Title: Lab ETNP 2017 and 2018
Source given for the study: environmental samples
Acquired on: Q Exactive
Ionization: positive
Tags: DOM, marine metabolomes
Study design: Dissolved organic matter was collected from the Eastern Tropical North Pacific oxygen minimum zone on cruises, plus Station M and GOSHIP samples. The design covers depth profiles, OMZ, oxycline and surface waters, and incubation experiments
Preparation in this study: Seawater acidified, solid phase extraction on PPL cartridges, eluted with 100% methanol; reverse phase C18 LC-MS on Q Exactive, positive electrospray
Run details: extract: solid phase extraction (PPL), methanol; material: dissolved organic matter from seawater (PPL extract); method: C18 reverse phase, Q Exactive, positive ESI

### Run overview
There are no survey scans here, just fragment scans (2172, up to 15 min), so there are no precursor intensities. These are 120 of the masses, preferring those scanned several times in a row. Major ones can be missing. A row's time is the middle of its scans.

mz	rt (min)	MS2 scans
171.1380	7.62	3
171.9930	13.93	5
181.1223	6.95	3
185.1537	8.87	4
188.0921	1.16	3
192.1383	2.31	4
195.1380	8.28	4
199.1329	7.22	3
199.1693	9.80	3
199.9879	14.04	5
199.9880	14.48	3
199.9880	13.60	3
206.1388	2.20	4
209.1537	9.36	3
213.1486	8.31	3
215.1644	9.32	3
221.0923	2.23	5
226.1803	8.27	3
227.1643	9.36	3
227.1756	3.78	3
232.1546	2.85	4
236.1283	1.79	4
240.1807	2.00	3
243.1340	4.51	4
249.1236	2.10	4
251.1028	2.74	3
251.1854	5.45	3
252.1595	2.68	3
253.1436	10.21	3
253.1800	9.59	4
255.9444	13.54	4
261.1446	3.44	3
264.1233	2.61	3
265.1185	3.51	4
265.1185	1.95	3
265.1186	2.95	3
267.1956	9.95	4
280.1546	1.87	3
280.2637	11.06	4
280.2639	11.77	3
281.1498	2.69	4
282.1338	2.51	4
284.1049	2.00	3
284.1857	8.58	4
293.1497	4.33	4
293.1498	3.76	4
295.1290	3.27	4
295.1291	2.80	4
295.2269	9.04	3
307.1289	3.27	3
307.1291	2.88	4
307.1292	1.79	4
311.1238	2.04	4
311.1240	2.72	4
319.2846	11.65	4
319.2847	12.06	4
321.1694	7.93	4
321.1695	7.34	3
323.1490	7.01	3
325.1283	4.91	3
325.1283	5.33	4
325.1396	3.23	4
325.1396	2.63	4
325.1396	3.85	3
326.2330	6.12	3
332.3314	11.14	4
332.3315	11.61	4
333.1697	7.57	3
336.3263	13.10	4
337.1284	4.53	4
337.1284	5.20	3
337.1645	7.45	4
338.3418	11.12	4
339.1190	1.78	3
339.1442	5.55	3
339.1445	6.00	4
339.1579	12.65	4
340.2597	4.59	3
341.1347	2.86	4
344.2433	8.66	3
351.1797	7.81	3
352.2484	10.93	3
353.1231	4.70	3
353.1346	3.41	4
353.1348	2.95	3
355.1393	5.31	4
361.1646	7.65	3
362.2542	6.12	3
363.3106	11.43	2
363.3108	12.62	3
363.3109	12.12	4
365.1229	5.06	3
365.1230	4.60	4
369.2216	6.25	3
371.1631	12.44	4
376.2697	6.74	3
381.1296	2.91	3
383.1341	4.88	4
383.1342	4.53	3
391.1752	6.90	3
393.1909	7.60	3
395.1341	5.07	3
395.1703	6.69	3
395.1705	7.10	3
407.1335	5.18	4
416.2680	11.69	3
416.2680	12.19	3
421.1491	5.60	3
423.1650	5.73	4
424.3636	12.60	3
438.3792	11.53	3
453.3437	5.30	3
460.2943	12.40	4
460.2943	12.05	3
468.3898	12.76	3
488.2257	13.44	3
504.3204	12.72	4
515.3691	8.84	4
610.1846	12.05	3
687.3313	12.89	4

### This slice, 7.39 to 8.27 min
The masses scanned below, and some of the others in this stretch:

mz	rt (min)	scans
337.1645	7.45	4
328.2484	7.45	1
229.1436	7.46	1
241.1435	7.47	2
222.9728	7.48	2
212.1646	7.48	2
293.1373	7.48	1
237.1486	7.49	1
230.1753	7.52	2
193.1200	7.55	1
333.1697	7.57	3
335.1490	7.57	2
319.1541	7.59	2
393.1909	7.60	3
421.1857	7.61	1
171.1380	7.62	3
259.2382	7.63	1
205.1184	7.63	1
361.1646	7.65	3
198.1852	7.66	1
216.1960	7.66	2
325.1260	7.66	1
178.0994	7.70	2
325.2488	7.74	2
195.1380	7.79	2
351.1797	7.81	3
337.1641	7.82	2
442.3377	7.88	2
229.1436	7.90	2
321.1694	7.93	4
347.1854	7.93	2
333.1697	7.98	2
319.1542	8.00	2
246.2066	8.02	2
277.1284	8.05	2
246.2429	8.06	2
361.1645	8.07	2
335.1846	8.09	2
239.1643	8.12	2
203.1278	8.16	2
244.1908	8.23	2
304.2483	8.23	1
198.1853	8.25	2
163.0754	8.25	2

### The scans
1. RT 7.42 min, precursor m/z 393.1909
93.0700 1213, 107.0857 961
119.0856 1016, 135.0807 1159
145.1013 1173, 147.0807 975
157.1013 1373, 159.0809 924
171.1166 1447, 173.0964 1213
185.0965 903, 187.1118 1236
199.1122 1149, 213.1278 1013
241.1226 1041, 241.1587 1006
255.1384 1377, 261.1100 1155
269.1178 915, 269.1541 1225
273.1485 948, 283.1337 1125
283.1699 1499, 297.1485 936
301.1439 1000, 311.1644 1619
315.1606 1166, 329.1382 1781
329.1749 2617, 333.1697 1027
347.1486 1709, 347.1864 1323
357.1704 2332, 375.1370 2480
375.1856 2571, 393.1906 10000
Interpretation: C21H29O7+; most likely C21H28O7 as [M+H]+. No structure assigned.
Assigned peaks: 93.0700 C7H9+ | 107.0857 C8H11+ | 119.0856 C9H11+ | 135.0807 C9H11O+ | 145.1013 C11H13+ | 147.0807 C10H11O+ | 157.1013 C12H13+ | 159.0809 C11H11O+ | 171.1166 C13H15+ | 173.0964 C12H13O+ | 185.0965 C13H13O+ | 187.1118 C13H15O+ | 199.1122 C14H15O+ | 213.1278 C15H17O+ | 241.1226 C16H17O2+ | 241.1587 C17H21O+ | 255.1384 C17H19O2+ | 269.1541 C18H21O2+ | 273.1485 C17H21O3+ | 283.1337 C18H19O3+ | 283.1699 C19H23O2+ | 297.1485 C19H21O3+ | 301.1439 C18H21O4+ (loss of C3H8O3) | 311.1644 C20H23O3+ | 329.1382 C19H21O5+ | 329.1749 C20H25O4+ (loss of CH2O2 + H2O) | 333.1697 C19H25O5+ (loss of C2H4O2) | 347.1486 C19H23O6+ (loss of C2H6O) | 347.1864 C20H27O5+ (loss of CH2O2) | 357.1704 C21H25O5+ (loss of 2 H2O) | 393.1906 C21H29O7+ precursor

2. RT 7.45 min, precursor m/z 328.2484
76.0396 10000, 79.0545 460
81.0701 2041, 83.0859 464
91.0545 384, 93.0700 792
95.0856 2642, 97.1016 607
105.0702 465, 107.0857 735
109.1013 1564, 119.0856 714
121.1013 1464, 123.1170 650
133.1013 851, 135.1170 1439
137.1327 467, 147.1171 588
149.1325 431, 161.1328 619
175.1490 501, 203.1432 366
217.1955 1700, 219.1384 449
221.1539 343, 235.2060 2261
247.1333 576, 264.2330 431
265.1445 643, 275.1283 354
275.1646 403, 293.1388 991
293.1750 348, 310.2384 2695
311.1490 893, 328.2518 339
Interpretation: Level 3: related to the [M+H]+ ion of 3-hydroxytetradecanoyl glycine, CCCCCCCCCCCC(O)CC(=O)NCC(=O)O, with +C2H2 (+26.0157 Da). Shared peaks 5, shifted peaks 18. Likely C18H33NO4, observed as [M+H]+. Most simply C2H2 more (two carbons and a double bond), position undetermined. The scaffold is a hypothesis.
Assigned peaks: 76.0396 C2H6NO2+ | 79.0545 C6H7+ | 81.0701 C6H9+ | 83.0859 C6H11+ | 93.0700 C7H9+ | 95.0856 C7H11+ | 97.1016 C7H13+ | 105.0702 C8H9+ | 107.0857 C8H11+ | 109.1013 C8H13+ | 119.0856 C9H11+ | 121.1013 C9H13+ | 123.1170 C9H15+ | 133.1013 C10H13+ | 135.1170 C10H15+ | 137.1327 C10H17+ | 147.1171 C11H15+ | 149.1325 C11H17+ | 161.1328 C12H17+ | 175.1490 C13H19+ | 217.1955 C16H25+ | 235.2060 C16H27O+ (loss of C2H7NO3) | 264.2330 C17H30NO+ (loss of CH2O2 + H2O) | 310.2384 C18H32NO3+ (loss of H2O) | 328.2518 C18H34NO4+ precursor

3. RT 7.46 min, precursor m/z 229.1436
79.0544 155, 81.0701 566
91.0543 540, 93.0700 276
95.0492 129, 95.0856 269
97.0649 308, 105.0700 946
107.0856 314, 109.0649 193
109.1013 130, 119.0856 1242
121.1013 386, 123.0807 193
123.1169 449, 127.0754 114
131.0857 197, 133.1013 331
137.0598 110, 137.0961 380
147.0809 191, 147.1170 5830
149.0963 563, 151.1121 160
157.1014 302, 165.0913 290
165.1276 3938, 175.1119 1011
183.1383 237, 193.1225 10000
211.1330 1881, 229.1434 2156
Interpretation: A weak lead: FA 12:2;O2, C12H20O4, [M+H]+.
Assigned peaks: 81.0701 C6H9+ | 91.0543 C7H7+ | 105.0700 C8H9+ | 119.0856 C9H11+ | 123.1169 C9H15+ | 147.1170 C11H15+ | 149.0963 C10H13O+ | 165.1276 C11H17O+ (loss of CH2O2 + H2O) | 175.1119 C12H15O+ (loss of 3 H2O) | 193.1225 C12H17O2+ (loss of 2 H2O) | 211.1330 C12H19O3+ (loss of H2O) | 229.1434 C12H21O4+ precursor

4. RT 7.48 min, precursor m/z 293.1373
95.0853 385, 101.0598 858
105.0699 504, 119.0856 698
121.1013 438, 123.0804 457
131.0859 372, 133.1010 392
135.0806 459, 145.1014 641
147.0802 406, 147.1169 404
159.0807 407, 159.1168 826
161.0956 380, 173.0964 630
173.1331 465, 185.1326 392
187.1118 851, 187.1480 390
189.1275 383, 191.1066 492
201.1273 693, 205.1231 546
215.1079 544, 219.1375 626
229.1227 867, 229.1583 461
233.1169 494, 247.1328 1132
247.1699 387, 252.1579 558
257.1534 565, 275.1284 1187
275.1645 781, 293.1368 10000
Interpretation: Losses from the precursor: CH2O2 to 247.1328, C2H4O2 to 233.1169, C2H2O3 to 219.1375, C6H10O4 to 147.0802. Small ions: 173.1331 C13H17+, 159.1168 C12H15+, 147.1169 C11H15+, 147.0802 C10H11O+, 145.1014 C11H13+, 135.0806 C9H11O+, 133.1010 C10H13+, 131.0859 C10H11+, 123.0804 C8H11O+, 121.1013 C9H13+, 119.0856 C9H11+, 105.0699 C8H9+, 101.0598 C5H9O2+, 95.0853 C7H11+.

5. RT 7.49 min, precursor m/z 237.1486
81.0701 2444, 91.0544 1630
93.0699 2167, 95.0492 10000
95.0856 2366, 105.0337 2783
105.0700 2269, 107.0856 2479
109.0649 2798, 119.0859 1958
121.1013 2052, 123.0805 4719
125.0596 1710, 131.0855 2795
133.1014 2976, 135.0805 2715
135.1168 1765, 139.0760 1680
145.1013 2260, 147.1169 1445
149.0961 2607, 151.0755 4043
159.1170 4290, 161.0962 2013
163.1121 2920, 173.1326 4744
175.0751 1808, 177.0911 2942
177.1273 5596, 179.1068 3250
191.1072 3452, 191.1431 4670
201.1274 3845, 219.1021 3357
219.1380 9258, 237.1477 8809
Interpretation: C14H21O3+; most likely C14H20O3 as [M+H]+. No structure assigned. A better scan would help confirm this.
Assigned peaks: 81.0701 C6H9+ | 91.0544 C7H7+ | 93.0699 C7H9+ | 95.0492 C6H7O+ | 95.0856 C7H11+ | 105.0337 C7H5O+ | 105.0700 C8H9+ | 107.0856 C8H11+ | 109.0649 C7H9O+ | 119.0859 C9H11+ | 121.1013 C9H13+ | 123.0805 C8H11O+ | 125.0596 C7H9O2+ | 131.0855 C10H11+ | 133.1014 C10H13+ | 135.0805 C9H11O+ | 135.1168 C10H15+ | 139.0760 C8H11O2+ (loss of C6H10O) | 145.1013 C11H13+ (loss of C3H8O3) | 147.1169 C11H15+ (loss of C3H6O3) | 149.0961 C10H13O+ (loss of C4H8O2) | 151.0755 C9H11O2+ (loss of C5H10O) | 159.1170 C12H15+ (loss of C2H6O3) | 161.0962 C11H13O+ (loss of C3H8O2) | 163.1121 C11H15O+ (loss of C3H6O2) | 173.1326 C13H17+ (loss of CH2O2 + H2O) | 175.0751 C11H11O2+ | 177.0911 C11H13O2+ (loss of C3H8O) | 177.1273 C12H17O+ (loss of C2H4O2) | 179.1068 C11H15O2+ (loss of C3H6O) | 191.1072 C12H15O2+ (loss of C2H6O) | 191.1431 C13H19O+ (loss of CH2O2) | 201.1274 C14H17O+ (loss of 2 H2O) | 219.1380 C14H19O2+ (loss of H2O) | 237.1477 C14H21O3+ precursor

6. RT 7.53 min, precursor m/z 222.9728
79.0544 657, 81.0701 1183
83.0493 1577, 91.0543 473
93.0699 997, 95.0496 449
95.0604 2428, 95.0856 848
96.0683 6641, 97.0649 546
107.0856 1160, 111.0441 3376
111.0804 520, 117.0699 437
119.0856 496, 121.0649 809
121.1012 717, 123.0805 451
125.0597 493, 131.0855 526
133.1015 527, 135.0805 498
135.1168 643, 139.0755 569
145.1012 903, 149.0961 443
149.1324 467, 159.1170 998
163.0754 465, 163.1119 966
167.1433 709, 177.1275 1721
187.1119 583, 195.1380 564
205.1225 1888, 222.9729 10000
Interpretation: Unassigned.

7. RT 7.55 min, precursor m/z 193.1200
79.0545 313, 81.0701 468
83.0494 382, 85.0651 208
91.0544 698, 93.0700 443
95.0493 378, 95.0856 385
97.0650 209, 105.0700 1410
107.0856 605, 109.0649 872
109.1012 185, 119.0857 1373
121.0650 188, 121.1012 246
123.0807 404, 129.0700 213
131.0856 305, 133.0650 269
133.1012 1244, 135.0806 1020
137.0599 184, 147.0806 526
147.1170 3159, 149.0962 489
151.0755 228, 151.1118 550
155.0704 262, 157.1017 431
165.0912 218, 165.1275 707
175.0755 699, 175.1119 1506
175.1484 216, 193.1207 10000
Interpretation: C10H18NaO2+; most likely C10H18O2 as [M+Na]+. No structure assigned. This ion alone may not settle the call.
Assigned peaks: 79.0545 C6H7+ | 81.0701 C6H9+ | 83.0494 C5H7O+ | 85.0651 C5H9O+ | 91.0544 C7H7+ | 93.0700 C7H9+ | 95.0493 C6H7O+ | 95.0856 C7H11+ (loss of C3H7NaO2) | 97.0650 C6H9O+ (loss of C4H9NaO) | 105.0700 C8H9+ | 107.0856 C8H11+ | 109.0649 C7H9O+ | 109.1012 C8H13+ (loss of C2H5NaO2) | 119.0857 C9H11+ | 121.1012 C9H13+ | 123.0807 C8H11O+ | 133.1012 C10H13+ | 151.1118 C10H15O+ | 193.1207 C10H18NaO2+ precursor

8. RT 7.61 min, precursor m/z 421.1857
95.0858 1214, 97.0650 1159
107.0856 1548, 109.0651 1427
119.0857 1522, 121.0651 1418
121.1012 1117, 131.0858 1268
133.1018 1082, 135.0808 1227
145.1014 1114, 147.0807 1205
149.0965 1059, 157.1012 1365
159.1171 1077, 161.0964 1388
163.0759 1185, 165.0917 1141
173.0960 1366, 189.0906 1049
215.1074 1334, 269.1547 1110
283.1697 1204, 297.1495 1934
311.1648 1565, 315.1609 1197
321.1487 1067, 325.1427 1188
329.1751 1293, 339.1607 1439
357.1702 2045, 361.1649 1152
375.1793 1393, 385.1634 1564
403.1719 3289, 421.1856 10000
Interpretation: C22H29O8+; most likely C22H28O8 as [M+H]+. No structure assigned.
Possible structures for C22H28O8 [M+H]+ (probability): 10% CC1CC12C(=O)C1=C(C(=O)C2O)C2(C)CCCC(C)(CC(=O)O)C2C(O)C1OC=O | 90% none of these
Assigned peaks: 95.0858 C7H11+ | 97.0650 C6H9O+ | 107.0856 C8H11+ | 109.0651 C7H9O+ | 119.0857 C9H11+ | 121.0651 C8H9O+ | 121.1012 C9H13+ | 131.0858 C10H11+ | 133.1018 C10H13+ | 135.0808 C9H11O+ | 145.1014 C11H13+ | 147.0807 C10H11O+ | 149.0965 C10H13O+ | 157.1012 C12H13+ | 159.1171 C12H15+ | 161.0964 C11H13O+ | 163.0759 C10H11O2+ | 165.0917 C10H13O2+ | 173.0960 C12H13O+ | 189.0906 C12H13O2+ | 215.1074 C14H15O2+ | 269.1547 C18H21O2+ | 283.1697 C19H23O2+ | 297.1495 C19H21O3+ | 311.1648 C20H23O3+ | 321.1487 C21H21O3+ | 329.1751 C20H25O4+ (loss of C2H4O4) | 357.1702 C21H25O5+ (loss of CH2O2 + H2O) | 361.1649 C20H25O6+ (loss of C2H4O2) | 421.1856 C22H29O8+ precursor

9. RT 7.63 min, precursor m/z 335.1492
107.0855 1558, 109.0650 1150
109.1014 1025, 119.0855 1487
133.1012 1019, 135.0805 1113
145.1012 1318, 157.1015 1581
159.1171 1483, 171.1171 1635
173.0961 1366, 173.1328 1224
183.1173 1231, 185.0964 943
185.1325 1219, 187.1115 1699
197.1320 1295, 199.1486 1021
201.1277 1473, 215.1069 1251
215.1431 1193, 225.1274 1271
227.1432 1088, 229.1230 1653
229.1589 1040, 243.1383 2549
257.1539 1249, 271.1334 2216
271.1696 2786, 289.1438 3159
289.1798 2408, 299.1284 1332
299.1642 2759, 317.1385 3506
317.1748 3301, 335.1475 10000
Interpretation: C18H23O6+; most likely C18H22O6 as [M+H]+. No structure assigned.
Assigned peaks: 107.0855 C8H11+ | 109.0650 C7H9O+ | 109.1014 C8H13+ | 119.0855 C9H11+ | 133.1012 C10H13+ | 135.0805 C9H11O+ | 145.1012 C11H13+ | 157.1015 C12H13+ | 159.1171 C12H15+ | 171.1171 C13H15+ | 173.0961 C12H13O+ | 173.1328 C13H17+ | 183.1173 C14H15+ | 185.0964 C13H13O+ | 185.1325 C14H17+ | 187.1115 C13H15O+ | 197.1320 C15H17+ | 199.1486 C15H19+ | 201.1277 C14H17O+ | 215.1069 C14H15O2+ | 215.1431 C15H19O+ | 225.1274 C16H17O+ | 227.1432 C16H19O+ | 229.1230 C15H17O2+ | 229.1589 C16H21O+ | 243.1383 C16H19O2+ (loss of C2H4O4) | 257.1539 C17H21O2+ (loss of CH2O4) | 271.1334 C17H19O3+ (loss of CH2O2 + H2O) | 289.1438 C17H21O4+ (loss of CH2O2) | 299.1284 C18H19O4+ (loss of 2 H2O) | 317.1385 C18H21O5+ (loss of H2O) | 335.1475 C18H23O6+ precursor

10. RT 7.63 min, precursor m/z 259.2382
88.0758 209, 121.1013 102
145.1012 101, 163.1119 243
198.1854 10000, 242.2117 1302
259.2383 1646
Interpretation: C14H31N2O2+; most likely C14H30N2O2 as [M+H]+. No structure assigned.
Possible structures for C14H30N2O2 [M+H]+ (probability): 15% N-[2-(2-hydroxyethylamino)ethyl]decanamide, CCCCCCCCCC(=O)NCCNCCO | 85% none of these
Assigned peaks: 198.1854 C12H24NO+ (loss of C2H7NO) | 242.2117 C14H28NO2+ (loss of NH3) | 259.2383 C14H31N2O2+ precursor

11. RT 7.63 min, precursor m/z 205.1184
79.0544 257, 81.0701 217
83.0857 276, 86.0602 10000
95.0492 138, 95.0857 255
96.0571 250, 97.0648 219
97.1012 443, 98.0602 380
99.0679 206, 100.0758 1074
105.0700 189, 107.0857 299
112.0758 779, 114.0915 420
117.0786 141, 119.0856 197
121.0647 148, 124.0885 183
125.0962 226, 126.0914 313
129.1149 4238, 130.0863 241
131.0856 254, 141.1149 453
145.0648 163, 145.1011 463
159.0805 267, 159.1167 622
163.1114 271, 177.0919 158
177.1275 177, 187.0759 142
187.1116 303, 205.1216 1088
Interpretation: C8H17N2O4+; most likely C8H16N2O4 as [M+H]+. No structure assigned.
Possible structures for C8H16N2O4 [M+H]+ (probability): 18% (8-amino-8-oxooctyl) nitrate, NC(=O)CCCCCCCO[N+](=O)[O-] | 82% none of these
Assigned peaks: 86.0602 C4H8NO+ | 97.1012 C7H13+ | 100.0758 C5H10NO+ | 112.0758 C6H10NO+ (loss of C2H7NO3) | 114.0915 C6H12NO+ (loss of C2H5NO3)

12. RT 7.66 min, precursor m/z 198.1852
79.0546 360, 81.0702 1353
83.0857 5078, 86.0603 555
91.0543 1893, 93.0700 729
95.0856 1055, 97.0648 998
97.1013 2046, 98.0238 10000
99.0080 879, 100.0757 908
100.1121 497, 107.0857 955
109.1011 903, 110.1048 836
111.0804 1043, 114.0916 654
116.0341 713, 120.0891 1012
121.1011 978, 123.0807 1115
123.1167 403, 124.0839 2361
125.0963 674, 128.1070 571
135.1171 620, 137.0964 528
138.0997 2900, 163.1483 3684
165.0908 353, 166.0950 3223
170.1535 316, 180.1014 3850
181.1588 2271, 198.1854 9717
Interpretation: Composition C12H24NO+; not identified further.

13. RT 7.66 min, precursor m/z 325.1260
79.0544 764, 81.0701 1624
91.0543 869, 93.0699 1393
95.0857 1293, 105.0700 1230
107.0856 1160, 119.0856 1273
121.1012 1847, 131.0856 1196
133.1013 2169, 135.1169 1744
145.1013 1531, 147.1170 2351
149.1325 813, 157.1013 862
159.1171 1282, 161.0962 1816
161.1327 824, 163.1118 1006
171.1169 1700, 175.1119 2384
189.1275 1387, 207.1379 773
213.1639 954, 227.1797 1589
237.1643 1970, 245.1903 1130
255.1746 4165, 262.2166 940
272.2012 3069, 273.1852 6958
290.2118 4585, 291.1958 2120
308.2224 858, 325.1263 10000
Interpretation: Best ion formula, uncertain: C14H22NaO7+. This ion alone may not settle the call.
Assigned peaks: 79.0544 C6H7+ | 81.0701 C6H9+ | 91.0543 C7H7+ | 93.0699 C7H9+ | 95.0857 C7H11+ | 105.0700 C8H9+ | 107.0856 C8H11+ | 119.0856 C9H11+ | 121.1012 C9H13+ | 131.0856 C10H11+ | 133.1013 C10H13+ | 135.1169 C10H15+ | 145.1013 C11H13+ | 147.1170 C11H15+ | 149.1325 C11H17+ | 157.1013 C12H13+ | 159.1171 C12H15+ | 161.0962 C11H13O+ | 161.1327 C12H17+ | 163.1118 C11H15O+ | 171.1169 C13H15+ | 175.1119 C12H15O+ | 189.1275 C13H17O+ | 207.1379 C13H19O2+ | 325.1263 C14H22NaO7+ precursor

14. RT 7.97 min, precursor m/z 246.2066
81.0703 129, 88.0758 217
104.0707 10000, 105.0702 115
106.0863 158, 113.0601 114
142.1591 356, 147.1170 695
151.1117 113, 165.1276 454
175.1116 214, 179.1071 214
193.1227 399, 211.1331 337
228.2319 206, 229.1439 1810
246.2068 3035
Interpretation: Composition C13H28NO3+; not identified further.
Assigned peaks: 104.0707 C4H10NO2+ | 147.1170 C11H15+ | 165.1276 C11H17O+ | 246.2068 C13H28NO3+ precursor

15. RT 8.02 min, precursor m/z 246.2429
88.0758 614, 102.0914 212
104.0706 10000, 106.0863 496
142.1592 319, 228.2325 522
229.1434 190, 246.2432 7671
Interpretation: Composition C14H32NO2+; not identified further. Class: Fatty Acyls.
Assigned peaks: 228.2325 C14H30NO+ (loss of H2O) | 246.2432 C14H32NO2+ precursor

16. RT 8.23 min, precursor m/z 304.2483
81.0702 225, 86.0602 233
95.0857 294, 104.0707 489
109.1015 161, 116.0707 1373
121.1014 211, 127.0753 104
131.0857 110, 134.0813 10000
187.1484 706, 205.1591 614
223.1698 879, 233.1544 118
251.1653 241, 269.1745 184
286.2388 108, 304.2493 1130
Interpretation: Best ion formula, uncertain: C16H34NO4+.
Assigned peaks: 104.0707 C4H10NO2+ | 116.0707 C5H10NO2+ | 134.0813 C5H12NO3+ | 187.1484 C14H19+ | 205.1591 C14H21O+ | 223.1698 C14H23O2+ | 304.2493 C16H34NO4+ precursor

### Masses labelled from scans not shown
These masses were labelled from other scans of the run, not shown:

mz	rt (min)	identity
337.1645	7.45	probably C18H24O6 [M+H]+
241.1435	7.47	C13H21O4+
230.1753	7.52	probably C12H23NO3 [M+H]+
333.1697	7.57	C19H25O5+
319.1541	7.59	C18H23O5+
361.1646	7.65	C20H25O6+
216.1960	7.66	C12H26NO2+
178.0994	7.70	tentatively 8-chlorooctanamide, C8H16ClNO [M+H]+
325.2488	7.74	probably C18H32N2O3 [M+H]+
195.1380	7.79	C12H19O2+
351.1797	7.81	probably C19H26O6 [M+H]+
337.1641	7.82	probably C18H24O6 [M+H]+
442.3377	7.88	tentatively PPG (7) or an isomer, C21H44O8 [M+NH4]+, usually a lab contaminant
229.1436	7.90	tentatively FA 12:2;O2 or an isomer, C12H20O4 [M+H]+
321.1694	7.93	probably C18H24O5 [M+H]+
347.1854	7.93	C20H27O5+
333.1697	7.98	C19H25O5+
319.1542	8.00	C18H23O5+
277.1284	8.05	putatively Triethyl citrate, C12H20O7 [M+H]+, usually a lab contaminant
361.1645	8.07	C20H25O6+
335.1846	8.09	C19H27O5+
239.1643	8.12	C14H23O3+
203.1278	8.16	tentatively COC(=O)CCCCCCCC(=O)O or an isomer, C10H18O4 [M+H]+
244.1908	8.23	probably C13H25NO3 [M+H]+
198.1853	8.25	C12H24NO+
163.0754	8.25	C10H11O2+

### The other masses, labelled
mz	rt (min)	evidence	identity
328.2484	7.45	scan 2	probably C18H33NO4 [M+H]+
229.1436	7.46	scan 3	tentatively FA 12:2;O2, C12H20O4 [M+H]+
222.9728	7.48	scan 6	not assigned
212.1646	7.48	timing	probably [M+H-H2O]+ of the molecule that gives 230.1753 (C12H23NO3)
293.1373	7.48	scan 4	not assigned
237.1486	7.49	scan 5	probably C14H20O3 [M+H]+
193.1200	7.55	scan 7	probably C10H18O2 [M+Na]+
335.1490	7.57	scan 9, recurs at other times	probably C18H22O6 [M+H]+ (perhaps background, or a peak's tail)
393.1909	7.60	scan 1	probably C21H28O7 [M+H]+
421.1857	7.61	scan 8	probably C22H28O8 [M+H]+
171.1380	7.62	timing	probably [M+H]+ of the molecule that gives 193.1200 (C10H18O2)
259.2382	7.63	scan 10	probably C14H30N2O2 [M+H]+
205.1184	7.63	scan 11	probably C8H16N2O4 [M+H]+
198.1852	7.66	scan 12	probably C12H24NO+
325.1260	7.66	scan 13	tentatively C14H22NaO7+
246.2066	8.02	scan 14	C13H28NO3+
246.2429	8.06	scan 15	C14H32NO2+
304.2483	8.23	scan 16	tentatively C16H34NO4+

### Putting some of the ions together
- At 7.52 min, 2 masses probably come from one molecule, C12H23NO3: 230.1753 [M+H]+ and 212.1646 [M+H-H2O]+.
- At 7.55 min, 2 masses probably come from one molecule, C10H18O2: 193.1200 [M+Na]+ and 171.1380 [M+H]+.